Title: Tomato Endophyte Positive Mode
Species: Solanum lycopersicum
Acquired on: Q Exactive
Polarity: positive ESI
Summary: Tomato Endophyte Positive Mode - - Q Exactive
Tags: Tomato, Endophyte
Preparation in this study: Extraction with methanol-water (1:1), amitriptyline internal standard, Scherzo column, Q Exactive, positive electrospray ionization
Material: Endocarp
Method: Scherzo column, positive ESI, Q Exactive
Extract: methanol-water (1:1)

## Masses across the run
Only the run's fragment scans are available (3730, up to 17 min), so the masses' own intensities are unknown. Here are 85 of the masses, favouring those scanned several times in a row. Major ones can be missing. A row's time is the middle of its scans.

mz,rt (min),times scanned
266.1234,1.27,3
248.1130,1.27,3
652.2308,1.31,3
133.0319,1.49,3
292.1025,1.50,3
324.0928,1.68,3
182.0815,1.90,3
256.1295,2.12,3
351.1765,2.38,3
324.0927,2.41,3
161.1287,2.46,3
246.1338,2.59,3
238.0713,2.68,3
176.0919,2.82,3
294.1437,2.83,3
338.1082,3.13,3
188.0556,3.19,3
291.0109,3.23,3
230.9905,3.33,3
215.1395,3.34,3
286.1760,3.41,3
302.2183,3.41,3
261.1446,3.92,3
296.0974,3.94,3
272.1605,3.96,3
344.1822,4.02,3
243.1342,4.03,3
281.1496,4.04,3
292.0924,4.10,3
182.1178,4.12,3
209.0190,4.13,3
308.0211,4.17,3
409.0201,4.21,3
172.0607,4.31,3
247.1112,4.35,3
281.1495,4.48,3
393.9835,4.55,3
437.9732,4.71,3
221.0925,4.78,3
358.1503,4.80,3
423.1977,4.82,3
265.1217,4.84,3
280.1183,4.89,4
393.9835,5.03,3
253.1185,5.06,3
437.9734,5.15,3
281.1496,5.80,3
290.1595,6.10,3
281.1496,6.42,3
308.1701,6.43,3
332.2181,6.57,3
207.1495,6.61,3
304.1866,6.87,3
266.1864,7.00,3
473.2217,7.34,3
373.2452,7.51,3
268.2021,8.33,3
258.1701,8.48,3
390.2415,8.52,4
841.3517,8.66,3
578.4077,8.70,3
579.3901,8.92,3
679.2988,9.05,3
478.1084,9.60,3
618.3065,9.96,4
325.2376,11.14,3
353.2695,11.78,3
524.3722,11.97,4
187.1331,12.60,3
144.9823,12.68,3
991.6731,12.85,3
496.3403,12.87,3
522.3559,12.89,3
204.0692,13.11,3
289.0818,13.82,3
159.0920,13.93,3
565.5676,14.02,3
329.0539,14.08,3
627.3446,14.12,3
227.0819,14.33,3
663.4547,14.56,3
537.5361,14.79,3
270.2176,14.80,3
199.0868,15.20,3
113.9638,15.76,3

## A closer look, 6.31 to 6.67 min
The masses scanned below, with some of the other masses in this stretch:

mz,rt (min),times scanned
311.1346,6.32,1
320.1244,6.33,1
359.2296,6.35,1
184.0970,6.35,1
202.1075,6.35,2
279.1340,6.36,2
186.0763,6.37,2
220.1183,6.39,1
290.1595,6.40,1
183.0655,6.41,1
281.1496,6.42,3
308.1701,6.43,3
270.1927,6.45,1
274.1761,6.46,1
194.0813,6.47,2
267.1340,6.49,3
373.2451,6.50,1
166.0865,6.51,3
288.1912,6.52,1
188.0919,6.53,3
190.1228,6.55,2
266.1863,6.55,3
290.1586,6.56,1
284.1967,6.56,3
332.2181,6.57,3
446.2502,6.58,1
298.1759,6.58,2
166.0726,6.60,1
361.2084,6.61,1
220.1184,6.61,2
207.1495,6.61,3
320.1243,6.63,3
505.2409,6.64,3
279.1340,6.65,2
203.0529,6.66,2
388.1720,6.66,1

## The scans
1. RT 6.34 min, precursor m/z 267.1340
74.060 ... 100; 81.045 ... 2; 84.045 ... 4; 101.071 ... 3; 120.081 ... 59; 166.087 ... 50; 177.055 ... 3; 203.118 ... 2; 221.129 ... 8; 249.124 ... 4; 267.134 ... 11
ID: H-Thr-Phe-OH, C13H18N2O4, [M+H]+, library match (level 2). SMILES CC(O)C(N)C(=O)NC(Cc1ccccc1)C(=O)O. (Carboxylic acids and derivatives).
Annotated peaks:
  267.134 precursor
  249.124 C13H17N2O3+ (H2O lost)
  221.129 C12H17N2O2+ (CH2O2 lost)
  203.118 C12H15N2O+ (CH2O2 + H2O lost)
  166.087 C9H12NO2+ from *NC(Cc1ccccc1)C(=O)O
  120.081 C8H10N+ phenylalanine immonium
  101.071 C4H9N2O+
  84.045 C4H6NO+
  74.060 C3H8NO+

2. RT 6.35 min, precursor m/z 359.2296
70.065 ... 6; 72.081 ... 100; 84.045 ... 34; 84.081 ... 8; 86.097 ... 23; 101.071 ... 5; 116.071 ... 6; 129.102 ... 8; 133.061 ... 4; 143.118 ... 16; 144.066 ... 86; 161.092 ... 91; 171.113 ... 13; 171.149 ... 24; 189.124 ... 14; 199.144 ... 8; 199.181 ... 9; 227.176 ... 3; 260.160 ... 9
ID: C16H31N4O5+; most likely C16H30N4O5 as [M+H]+. No structure assigned. Confidence 0.95.
Annotated peaks:
  260.160 C11H22N3O4+ (C5H9NO lost)
  199.181 C11H23N2O+
  199.144 C10H19N2O2+
  189.124 C8H17N2O3+
  171.149 C9H19N2O+
  171.113 C8H15N2O2+
  161.092 C6H13N2O3+
  144.066 C6H10NO3+
  143.118 C7H15N2O+
  129.102 C6H13N2O+
  116.071 C5H10NO2+
  101.071 C4H9N2O+
  86.097 C5H12N+
  84.081 C5H10N+
  84.045 C4H6NO+
  72.081 C4H10N+
  70.065 C4H8N+

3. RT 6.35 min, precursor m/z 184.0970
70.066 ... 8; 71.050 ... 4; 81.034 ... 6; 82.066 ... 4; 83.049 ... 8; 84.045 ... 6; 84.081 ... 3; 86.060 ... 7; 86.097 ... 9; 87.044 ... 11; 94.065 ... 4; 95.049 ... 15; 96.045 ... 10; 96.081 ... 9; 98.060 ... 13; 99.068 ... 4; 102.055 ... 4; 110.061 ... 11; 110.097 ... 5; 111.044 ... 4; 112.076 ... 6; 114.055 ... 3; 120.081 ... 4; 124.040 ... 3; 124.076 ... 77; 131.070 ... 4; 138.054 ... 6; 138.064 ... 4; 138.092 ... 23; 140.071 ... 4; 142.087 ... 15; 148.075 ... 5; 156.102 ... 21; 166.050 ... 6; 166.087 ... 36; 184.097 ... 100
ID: Composition C9H14NO3+; not identified further. Confidence 0.99.
Annotated peaks:
  184.097 precursor
  166.087 C9H12NO2+ (H2O lost)
  156.102 C8H14NO2+ (CO lost)
  148.075 C9H10NO+ (2 H2O lost)
  142.087 C7H12NO2+ (C2H2O lost)
  140.071 C7H10NO2+ (C2H4O lost)
  138.092 C8H12NO+ (CH2O2 lost)
  138.054 C7H8NO2+ (C2H6O lost)
  131.070 C6H11O3+ (C3H3N lost)
  124.076 C7H10NO+ (C2H4O2 lost)
  124.040 C6H6NO2+ (C3H8O lost)
  120.081 C8H10N+ (CH2O2 + H2O lost)
  114.055 C5H8NO2+ (C4H6O lost)
  112.076 C6H10NO+ (C3H4O2 lost)
  111.044 C6H7O2+ (C3H7NO lost)
  110.097 C7H12N+ (C2H2O3 lost)
  110.061 C6H8NO+ (C3H6O2 lost)
  102.055 C4H8NO2+ (C5H6O lost)
  98.060 C5H8NO+ (C4H6O2 lost)
  96.081 C6H10N+ (C3H4O3 lost)
  96.045 C5H6NO+ (C4H8O2 lost)
  95.049 C6H7O+ (C3H7NO2 lost)
  94.065 C6H8N+ (C3H6O3 lost)
  87.044 C4H7O2+ (C5H7NO lost)
  86.097 C5H12N+ (C4H2O3 lost)
  86.060 C4H8NO+ (C5H6O2 lost)
  84.081 C5H10N+
  84.045 C4H6NO+
  83.049 C5H7O+
  82.066 C5H8N+
  81.034 C5H5O+
  71.050 C4H7O+
  70.066 C4H8N+

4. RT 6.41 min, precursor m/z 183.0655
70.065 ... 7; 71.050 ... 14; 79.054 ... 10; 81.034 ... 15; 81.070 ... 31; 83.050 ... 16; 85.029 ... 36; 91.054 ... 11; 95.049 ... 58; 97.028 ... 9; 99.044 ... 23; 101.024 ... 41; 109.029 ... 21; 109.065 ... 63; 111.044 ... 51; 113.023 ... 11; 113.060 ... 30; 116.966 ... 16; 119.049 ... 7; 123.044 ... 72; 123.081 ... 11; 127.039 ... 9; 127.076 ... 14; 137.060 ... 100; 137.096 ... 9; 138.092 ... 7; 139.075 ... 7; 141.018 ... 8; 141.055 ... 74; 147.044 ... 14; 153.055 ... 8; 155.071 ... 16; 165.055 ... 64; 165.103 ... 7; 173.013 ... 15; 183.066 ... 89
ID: C9H11O4+; most likely C9H10O4 as [M+H]+. No structure assigned. Confidence 0.83.
Annotated peaks:
  183.066 precursor
  165.055 C9H9O3+ (H2O lost)
  155.071 C8H11O3+ (CO lost)
  153.055 C8H9O3+ (CH2O lost)
  147.044 C9H7O2+ (2 H2O lost)
  141.055 C7H9O3+ (C2H2O lost)
  141.018 C6H5O4+ (C3H6 lost)
  139.075 C8H11O2+ (CO2 lost)
  137.060 C8H9O2+ (CH2O2 lost)
  127.076 C7H11O2+ (C2O2 lost)
  127.039 C6H7O3+ (C3H4O lost)
  123.044 C7H7O2+ (C2H4O2 lost)
  119.049 C8H7O+ (CH2O2 + H2O lost)
  113.060 C6H9O2+ (C3H2O2 lost)
  113.023 C5H5O3+ (C4H6O lost)
  111.044 C6H7O2+ (C3H4O2 lost)
  109.065 C7H9O+ (C2H2O3 lost)
  109.029 C6H5O2+ (C3H6O2 lost)
  101.024 C4H5O3+ (C5H6O lost)
  99.044 C5H7O2+ (C4H4O2 lost)
  97.028 C5H5O2+ (C4H6O2 lost)
  95.049 C6H7O+ (C3H4O3 lost)
  91.054 C7H7+ (C2H4O4 lost)
  85.029 C4H5O2+ (C5H6O2 lost)
  83.050 C5H7O+
  81.070 C6H9+
  81.034 C5H5O+
  79.054 C6H7+
  71.050 C4H7O+

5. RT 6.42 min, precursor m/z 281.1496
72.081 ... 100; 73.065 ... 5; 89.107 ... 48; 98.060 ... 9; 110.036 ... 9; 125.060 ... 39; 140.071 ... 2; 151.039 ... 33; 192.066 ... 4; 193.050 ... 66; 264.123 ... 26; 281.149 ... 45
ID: C14H21N2O4+; most likely C14H20N2O4 as [M+H]+. No structure assigned. Confidence 0.98.
Annotated peaks:
  281.149 precursor
  264.123 C14H18NO4+ (NH3 lost)
  193.050 C10H9O4+ (C4H12N2 lost)
  192.066 C10H10NO3+ (C4H11NO lost)
  151.039 C8H7O3+
  125.060 C7H9O2+
  98.060 C5H8NO+
  89.107 C4H13N2+
  73.065 C4H9O+
  72.081 C4H10N+
Chance of each structure for C14H20N2O4 [M+H]+:
  16% COc1cc(C(=O)CC(=O)NCCCCN)ccc1O (in silico)
  84% something else

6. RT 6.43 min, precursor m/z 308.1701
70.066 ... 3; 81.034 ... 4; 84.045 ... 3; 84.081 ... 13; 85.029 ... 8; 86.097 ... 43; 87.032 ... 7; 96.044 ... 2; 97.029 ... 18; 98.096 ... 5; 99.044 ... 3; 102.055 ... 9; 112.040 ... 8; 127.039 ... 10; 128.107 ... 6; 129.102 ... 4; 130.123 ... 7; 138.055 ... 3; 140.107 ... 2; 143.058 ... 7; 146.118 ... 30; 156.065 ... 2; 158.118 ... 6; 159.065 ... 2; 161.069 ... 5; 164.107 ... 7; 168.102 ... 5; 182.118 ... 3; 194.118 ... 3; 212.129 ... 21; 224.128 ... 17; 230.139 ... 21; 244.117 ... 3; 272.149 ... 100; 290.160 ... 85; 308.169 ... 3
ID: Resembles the [M+H]+ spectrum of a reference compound (CC(C)CC(NC(C=O)C(O)C(O)C(O)CO)C(=O)O, m/z 294.1547); the precursor differs by +CH2. Formula C13H25NO7, [M+H]+. The link is tentative.
Annotated peaks:
  308.169 precursor
  290.160 C13H24NO6+ (H2O lost)
  272.149 C13H22NO5+ (2 H2O lost)
  230.139 C11H20NO4+ (C2H6O3 lost)
  224.128 C12H18NO3+
  212.129 C11H18NO3+
  194.118 C11H16NO2+
  182.118 C10H16NO2+
  164.107 C10H14NO+
  158.118 C8H16NO2+
  156.065 C7H10NO3+
  146.118 C7H16NO2+
  140.107 C8H14NO+
  128.107 C7H14NO+
  127.039 C6H7O3+
  99.044 C5H7O2+
  97.029 C5H5O2+
  86.097 C5H12N+
  85.029 C4H5O2+
  84.045 C4H6NO+

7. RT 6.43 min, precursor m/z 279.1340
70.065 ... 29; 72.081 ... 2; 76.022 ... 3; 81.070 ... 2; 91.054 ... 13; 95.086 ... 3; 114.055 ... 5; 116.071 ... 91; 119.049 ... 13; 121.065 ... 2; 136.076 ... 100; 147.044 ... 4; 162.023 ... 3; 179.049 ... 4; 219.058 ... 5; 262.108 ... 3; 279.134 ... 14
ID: C14H18N2O4, seen as [M+H]+. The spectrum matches tyrosyl-proline, NC(Cc1ccc(O)cc1)C(=O)N1CCCC1C(=O)O (MSI level 2). Belongs to Organic acids and derivatives / Carboxylic acids and derivatives.
Annotated peaks:
  279.134 precursor
  262.108 C14H16NO4+ (NH3 lost)
  147.044 C9H7O2+
  136.076 C8H10NO+ tyrosine immonium
  121.065 C8H9O+
  119.049 C8H7O+
  116.071 C5H10NO2+ from *N1CCCC1C(=O)O
  114.055 C5H8NO2+ from *N1CCCC1C(=O)O
  91.054 C7H7+ benzyl/tropylium
  70.065 C4H8N+ pyrrolinium (proline/pyrrolidine immonium)

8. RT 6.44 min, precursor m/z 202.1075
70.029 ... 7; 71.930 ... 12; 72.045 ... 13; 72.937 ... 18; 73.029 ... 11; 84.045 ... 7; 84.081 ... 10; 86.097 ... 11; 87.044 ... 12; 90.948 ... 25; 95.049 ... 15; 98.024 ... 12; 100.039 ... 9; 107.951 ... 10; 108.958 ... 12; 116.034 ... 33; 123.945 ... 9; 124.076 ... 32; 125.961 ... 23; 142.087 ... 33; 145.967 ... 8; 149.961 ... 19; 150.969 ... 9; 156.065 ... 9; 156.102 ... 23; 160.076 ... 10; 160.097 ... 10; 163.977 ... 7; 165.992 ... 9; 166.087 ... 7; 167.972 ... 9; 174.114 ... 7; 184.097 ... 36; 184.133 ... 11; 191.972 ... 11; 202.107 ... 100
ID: Tentatively pantothenic acid, CC(C)(CO)C(O)C(=O)NCCC(=O)O or a related isomer (C9H17NO5, [M+H-H2O]+). Confidence 0.59.
Annotated peaks:
  202.107 precursor
  184.097 C9H14NO3+ (H2O lost)
  174.114 C8H16NO3+ (CO lost)
  166.087 C9H12NO2+ (2 H2O lost)
  160.097 C7H14NO3+ (C2H2O lost)
  156.102 C8H14NO2+ (CH2O2 lost)
  156.065 C7H10NO3+ (C2H6O lost)
  142.087 C7H12NO2+ (C2H4O2 lost)
  124.076 C7H10NO+ (C2H6O3 lost)
  116.034 C4H6NO3+ (C5H10O lost)
  100.039 C4H6NO2+
  98.024 C4H4NO2+
  95.049 C6H7O+
  87.044 C4H7O2+
  86.097 C5H12N+
  84.081 C5H10N+
  84.045 C4H6NO+
  73.029 C3H5O2+
  72.045 C3H6NO+
  70.029 C3H4NO+
Chance of each structure for C9H17NO5 [M+H-H2O]+:
  45% pantothenic acid, CC(C)(CO)C(O)C(=O)NCCC(=O)O
  55% something else

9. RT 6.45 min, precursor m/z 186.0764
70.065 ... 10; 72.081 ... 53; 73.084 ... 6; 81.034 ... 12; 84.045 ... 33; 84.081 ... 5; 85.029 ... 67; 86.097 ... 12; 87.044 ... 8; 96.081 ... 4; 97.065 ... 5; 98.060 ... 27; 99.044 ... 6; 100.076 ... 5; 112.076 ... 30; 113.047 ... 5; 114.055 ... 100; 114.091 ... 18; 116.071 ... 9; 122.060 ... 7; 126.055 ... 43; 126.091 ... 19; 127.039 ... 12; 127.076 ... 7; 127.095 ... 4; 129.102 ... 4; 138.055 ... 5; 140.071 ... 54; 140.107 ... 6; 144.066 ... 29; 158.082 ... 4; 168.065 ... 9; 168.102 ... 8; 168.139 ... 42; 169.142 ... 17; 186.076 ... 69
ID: Composition C8H12NO4+; not identified further. Confidence 1.00.
Annotated peaks:
  186.076 precursor
  168.065 C8H10NO3+ (H2O lost)
  144.066 C6H10NO3+ (C2H2O lost)
  140.071 C7H10NO2+ (CH2O2 lost)
  138.055 C7H8NO2+ (CH4O2 lost)
  127.076 C7H11O2+ (CHNO2 lost)
  127.039 C6H7O3+ (C2H5NO lost)
  126.055 C6H8NO2+ (C2H4O2 lost)
  122.060 C7H8NO+ (CH2O2 + H2O lost)
  116.071 C5H10NO2+ (C3H2O2 lost)
  114.091 C6H12NO+ (C2O3 lost)
  114.055 C5H8NO2+ (C3H4O2 lost)
  112.076 C6H10NO+ (C2H2O3 lost)
  100.076 C5H10NO+ (C3H2O3 lost)
  99.044 C5H7O2+ (C3H5NO2 lost)
  98.060 C5H8NO+ (C3H4O3 lost)
  97.065 C6H9O+ (C2H3NO3 lost)
  87.044 C4H7O2+ (C4H5NO2 lost)
  86.097 C5H12N+ (C3O4 lost)
  85.029 C4H5O2+
  84.081 C5H10N+
  84.045 C4H6NO+
  81.034 C5H5O+
  72.081 C4H10N+
  70.065 C4H8N+

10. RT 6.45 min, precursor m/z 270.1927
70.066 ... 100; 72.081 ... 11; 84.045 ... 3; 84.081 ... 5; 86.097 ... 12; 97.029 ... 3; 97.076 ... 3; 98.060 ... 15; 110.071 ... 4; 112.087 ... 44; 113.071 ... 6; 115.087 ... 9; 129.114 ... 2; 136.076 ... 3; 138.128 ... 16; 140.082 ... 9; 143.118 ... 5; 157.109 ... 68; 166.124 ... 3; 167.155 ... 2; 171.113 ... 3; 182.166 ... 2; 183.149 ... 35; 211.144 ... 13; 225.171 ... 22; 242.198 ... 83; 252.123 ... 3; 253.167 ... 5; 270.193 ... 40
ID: Composition C12H24N5O2+; not identified further. Confidence 0.99. Likely class: Carboxylic acids and derivatives.
Annotated peaks:
  270.193 precursor
  253.167 C12H21N4O2+ (NH3 lost)
  242.198 C11H24N5O+ (CO lost)
  225.171 C11H21N4O+ (CH3NO lost)
  211.144 C11H19N2O2+ (CH5N3 lost)
  183.149 C10H19N2O+ (C2H5N3O lost)
  157.109 C6H13N4O+
  143.118 C7H15N2O+
  140.082 C6H10N3O+
  138.128 C9H16N+
  115.087 C5H11N2O+
  113.071 C5H9N2O+
  112.087 C5H10N3+
  98.060 C5H8NO+
  86.097 C5H12N+
  84.081 C5H10N+
  72.081 C4H10N+
  70.066 C4H8N+

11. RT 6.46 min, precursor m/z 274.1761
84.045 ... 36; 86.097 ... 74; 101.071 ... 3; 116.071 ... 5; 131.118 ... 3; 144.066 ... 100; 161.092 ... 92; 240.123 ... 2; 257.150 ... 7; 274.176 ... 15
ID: C12H24N3O4+; most likely C12H23N3O4 as [M+H]+. No structure assigned. Confidence 1.00. Likely class: Carboxylic acids and derivatives.
Annotated peaks:
  274.176 precursor
  257.150 C12H21N2O4+ (NH3 lost)
  161.092 C6H13N2O3+
  144.066 C6H10NO3+
  116.071 C5H10NO2+
  86.097 C5H12N+
  84.045 C4H6NO+
Chance of each structure for C12H23N3O4 [M+H]+:
  13% COC(=O)C(CCC(N)=O)NC(=O)C(N)CC(C)C (in silico)
  5% CCC(C)C(N)C(=O)NC(CCC(N)=O)C(=O)OC (in silico)
  82% something else

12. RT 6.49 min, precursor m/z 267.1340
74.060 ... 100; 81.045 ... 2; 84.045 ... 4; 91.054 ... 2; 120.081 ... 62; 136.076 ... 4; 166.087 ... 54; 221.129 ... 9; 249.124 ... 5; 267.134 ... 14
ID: [M+H]+, C13H18N2O4, CC(O)C(N)C(=O)NC(Cc1ccccc1)C(=O)O, H-Thr-Phe-OH [level 2].
Annotated peaks:
  267.134 precursor
  249.124 C13H17N2O3+ (H2O lost)
  221.129 C12H17N2O2+ (CH2O2 lost)
  166.087 C9H12NO2+ from *NC(Cc1ccccc1)C(=O)O
  136.076 C8H10NO+
  120.081 C8H10N+ phenylalanine immonium
  91.054 C7H7+ benzyl/tropylium
  84.045 C4H6NO+
  74.060 C3H8NO+

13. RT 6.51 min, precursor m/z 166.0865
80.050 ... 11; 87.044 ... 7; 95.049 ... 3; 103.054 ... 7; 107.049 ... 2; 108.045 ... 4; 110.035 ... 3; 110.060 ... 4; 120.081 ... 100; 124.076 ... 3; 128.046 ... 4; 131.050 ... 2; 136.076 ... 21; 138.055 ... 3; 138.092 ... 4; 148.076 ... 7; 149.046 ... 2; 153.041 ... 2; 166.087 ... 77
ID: Composition C9H12NO2+; not identified further. Confidence 0.99.
Annotated peaks:
  166.087 precursor
  148.076 C9H10NO+ (H2O lost)
  136.076 C8H10NO+ (CH2O lost)
  120.081 C8H10N+ (CH2O2 lost)
  103.054 C8H7+ (CH5NO2 lost)
  87.044 C4H7O2+ (C5H5N lost)
  80.050 C5H6N+ (C4H6O2 lost)

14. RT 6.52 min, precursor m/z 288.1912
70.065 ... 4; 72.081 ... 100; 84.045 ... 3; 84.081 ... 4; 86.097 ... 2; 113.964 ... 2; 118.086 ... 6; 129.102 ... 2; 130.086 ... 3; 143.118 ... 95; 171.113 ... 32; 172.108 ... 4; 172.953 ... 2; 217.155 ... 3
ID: [M+H]+ of C13H25N3O4; probably Ala-Val-Val, CC(N)C(=O)NC(C(=O)NC(C(=O)O)C(C)C)C(C)C or a near isomer. Confidence 0.70. Likely class: Polypeptides.
Annotated peaks:
  172.108 C7H14N3O2+
  171.113 C8H15N2O2+
  143.118 C7H15N2O+
  118.086 C5H12NO2+
  84.081 C5H10N+
  72.081 C4H10N+
  70.065 C4H8N+

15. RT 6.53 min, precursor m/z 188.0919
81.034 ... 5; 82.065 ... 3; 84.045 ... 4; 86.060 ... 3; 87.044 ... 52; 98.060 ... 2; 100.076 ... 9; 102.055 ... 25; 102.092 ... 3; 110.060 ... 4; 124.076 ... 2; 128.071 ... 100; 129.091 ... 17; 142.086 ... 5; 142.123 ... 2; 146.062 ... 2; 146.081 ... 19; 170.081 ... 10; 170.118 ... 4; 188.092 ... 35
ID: Composition C8H14NO4+; not identified further. Confidence 0.99.
Annotated peaks:
  188.092 precursor
  170.081 C8H12NO3+ (H2O lost)
  146.081 C6H12NO3+ (C2H2O lost)
  142.086 C7H12NO2+ (CH2O2 lost)
  129.091 C7H13O2+ (CHNO2 lost)
  128.071 C6H10NO2+ (C2H4O2 lost)
  110.060 C6H8NO+ (C2H6O3 lost)
  102.055 C4H8NO2+ (C4H6O2 lost)
  100.076 C5H10NO+ (C3H4O3 lost)
  87.044 C4H7O2+
  84.045 C4H6NO+
  81.034 C5H5O+

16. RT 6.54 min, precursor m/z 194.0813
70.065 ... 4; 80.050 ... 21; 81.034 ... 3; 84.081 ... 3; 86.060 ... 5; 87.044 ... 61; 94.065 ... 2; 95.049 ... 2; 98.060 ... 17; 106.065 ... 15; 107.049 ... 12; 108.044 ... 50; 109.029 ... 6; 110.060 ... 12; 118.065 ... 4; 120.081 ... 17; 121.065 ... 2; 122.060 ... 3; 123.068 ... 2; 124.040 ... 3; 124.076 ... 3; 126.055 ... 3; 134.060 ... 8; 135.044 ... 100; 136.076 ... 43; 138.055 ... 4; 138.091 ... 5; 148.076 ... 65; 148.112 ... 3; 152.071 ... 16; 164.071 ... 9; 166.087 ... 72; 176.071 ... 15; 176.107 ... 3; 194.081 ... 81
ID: Composition C10H12NO3+; not identified further. Confidence 0.99.
Annotated peaks:
  194.081 precursor
  176.071 C10H10NO2+ (H2O lost)
  166.087 C9H12NO2+ (CO lost)
  164.071 C9H10NO2+ (CH2O lost)
  152.071 C8H10NO2+ (C2H2O lost)
  148.076 C9H10NO+ (CH2O2 lost)
  138.091 C8H12NO+ (C2O2 lost)
  138.055 C7H8NO2+ (C3H4O lost)
  136.076 C8H10NO+ (C2H2O2 lost)
  135.044 C8H7O2+ (C2H5NO lost)
  134.060 C8H8NO+ (C2H4O2 lost)
  120.081 C8H10N+ (C2H2O3 lost)
  110.060 C6H8NO+ (C4H4O2 lost)
  109.029 C6H5O2+ (C4H7NO lost)
  108.044 C6H6NO+ (C4H6O2 lost)
  107.049 C7H7O+ (C3H5NO2 lost)
  106.065 C7H8N+ (C3H4O3 lost)
  98.060 C5H8NO+ (C5H4O2 lost)
  87.044 C4H7O2+
  86.060 C4H8NO+
  80.050 C5H6N+
  70.065 C4H8N+

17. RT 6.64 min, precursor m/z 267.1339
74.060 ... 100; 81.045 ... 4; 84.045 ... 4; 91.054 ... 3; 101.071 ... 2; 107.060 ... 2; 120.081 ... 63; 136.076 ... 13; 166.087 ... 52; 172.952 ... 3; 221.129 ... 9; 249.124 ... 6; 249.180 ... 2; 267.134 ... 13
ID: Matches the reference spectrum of H-Thr-Phe-OH. Formula C13H18N2O4, ion [M+H]+, structure CC(O)C(N)C(=O)NC(Cc1ccccc1)C(=O)O. (Organic acids and derivatives / Carboxylic acids and derivatives).
Annotated peaks:
  267.134 precursor
  249.124 C13H17N2O3+ (H2O lost)
  221.129 C12H17N2O2+ (CH2O2 lost)
  166.087 C9H12NO2+ from *NC(Cc1ccccc1)C(=O)O
  136.076 C8H10NO+
  120.081 C8H10N+ phenylalanine immonium
  101.071 C4H9N2O+
  91.054 C7H7+ benzyl/tropylium
  84.045 C4H6NO+
  74.060 C3H8NO+

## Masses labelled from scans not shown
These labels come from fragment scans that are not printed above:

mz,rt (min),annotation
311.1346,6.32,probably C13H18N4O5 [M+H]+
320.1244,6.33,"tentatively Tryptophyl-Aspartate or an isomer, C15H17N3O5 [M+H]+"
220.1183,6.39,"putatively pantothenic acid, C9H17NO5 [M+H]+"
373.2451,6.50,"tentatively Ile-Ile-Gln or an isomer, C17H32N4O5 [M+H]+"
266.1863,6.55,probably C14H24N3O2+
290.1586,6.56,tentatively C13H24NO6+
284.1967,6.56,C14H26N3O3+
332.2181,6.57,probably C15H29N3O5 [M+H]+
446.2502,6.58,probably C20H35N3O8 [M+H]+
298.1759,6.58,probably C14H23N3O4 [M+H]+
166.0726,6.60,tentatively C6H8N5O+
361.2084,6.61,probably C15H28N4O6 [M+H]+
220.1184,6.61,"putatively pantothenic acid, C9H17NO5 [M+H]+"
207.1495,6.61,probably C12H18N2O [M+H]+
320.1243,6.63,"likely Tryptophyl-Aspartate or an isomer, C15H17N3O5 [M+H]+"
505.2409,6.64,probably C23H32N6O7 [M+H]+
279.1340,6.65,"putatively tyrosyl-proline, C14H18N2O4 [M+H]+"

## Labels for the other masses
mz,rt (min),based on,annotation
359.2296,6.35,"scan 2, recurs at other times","probably C16H30N4O5 [M+H]+ (perhaps background, or a peak's tail)"
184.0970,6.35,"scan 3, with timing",probably [M+H-2H2O]+ of the molecule that gives 220.1183 (putatively pantothenic acid)
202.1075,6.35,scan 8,"tentatively pantothenic acid or an isomer, C9H17NO5 [M+H-H2O]+"
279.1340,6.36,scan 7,"putatively tyrosyl-proline, C14H18N2O4 [M+H]+"
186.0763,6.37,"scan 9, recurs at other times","C8H12NO4+ (perhaps background, or a peak's tail)"
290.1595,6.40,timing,probably [M+H-H2O]+ of the molecule that gives 308.1701 (C13H25NO7)
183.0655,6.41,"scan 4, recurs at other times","probably C9H10O4 [M+H]+ (perhaps background, or a peak's tail)"
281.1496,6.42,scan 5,probably C14H20N2O4 [M+H]+
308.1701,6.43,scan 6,probably C13H25NO7 [M+H]+
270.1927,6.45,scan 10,C12H24N5O2+
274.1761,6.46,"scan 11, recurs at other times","probably C12H23N3O4 [M+H]+ (perhaps background, or a peak's tail)"
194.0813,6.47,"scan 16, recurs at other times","C10H12NO3+ (perhaps background, or a peak's tail)"
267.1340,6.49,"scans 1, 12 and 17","putatively H-Thr-Phe-OH, C13H18N2O4 [M+H]+"
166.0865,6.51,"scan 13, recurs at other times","C9H12NO2+ (perhaps background, or a peak's tail)"
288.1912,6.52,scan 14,"likely Ala-Val-Val or an isomer, C13H25N3O4 [M+H]+"
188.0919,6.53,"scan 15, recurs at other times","C8H14NO4+ (perhaps background, or a peak's tail)"
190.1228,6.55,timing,probably [M+H-NH3]+ of the molecule that gives 207.1495 (C12H18N2O)
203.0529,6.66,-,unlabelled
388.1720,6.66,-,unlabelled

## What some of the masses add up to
- At 6.39 min, 2 masses probably come from one molecule, putatively pantothenic acid (C9H17NO5): 220.1183 [M+H]+ and 184.0970 [M+H-2H2O]+.
- At 6.43 min, 2 masses probably come from one molecule, C13H25NO7: 308.1701 [M+H]+ and 290.1595 [M+H-H2O]+.
- At 6.61 min, 2 masses probably come from one molecule, C12H18N2O: 207.1495 [M+H]+ and 190.1228 [M+H-NH3]+.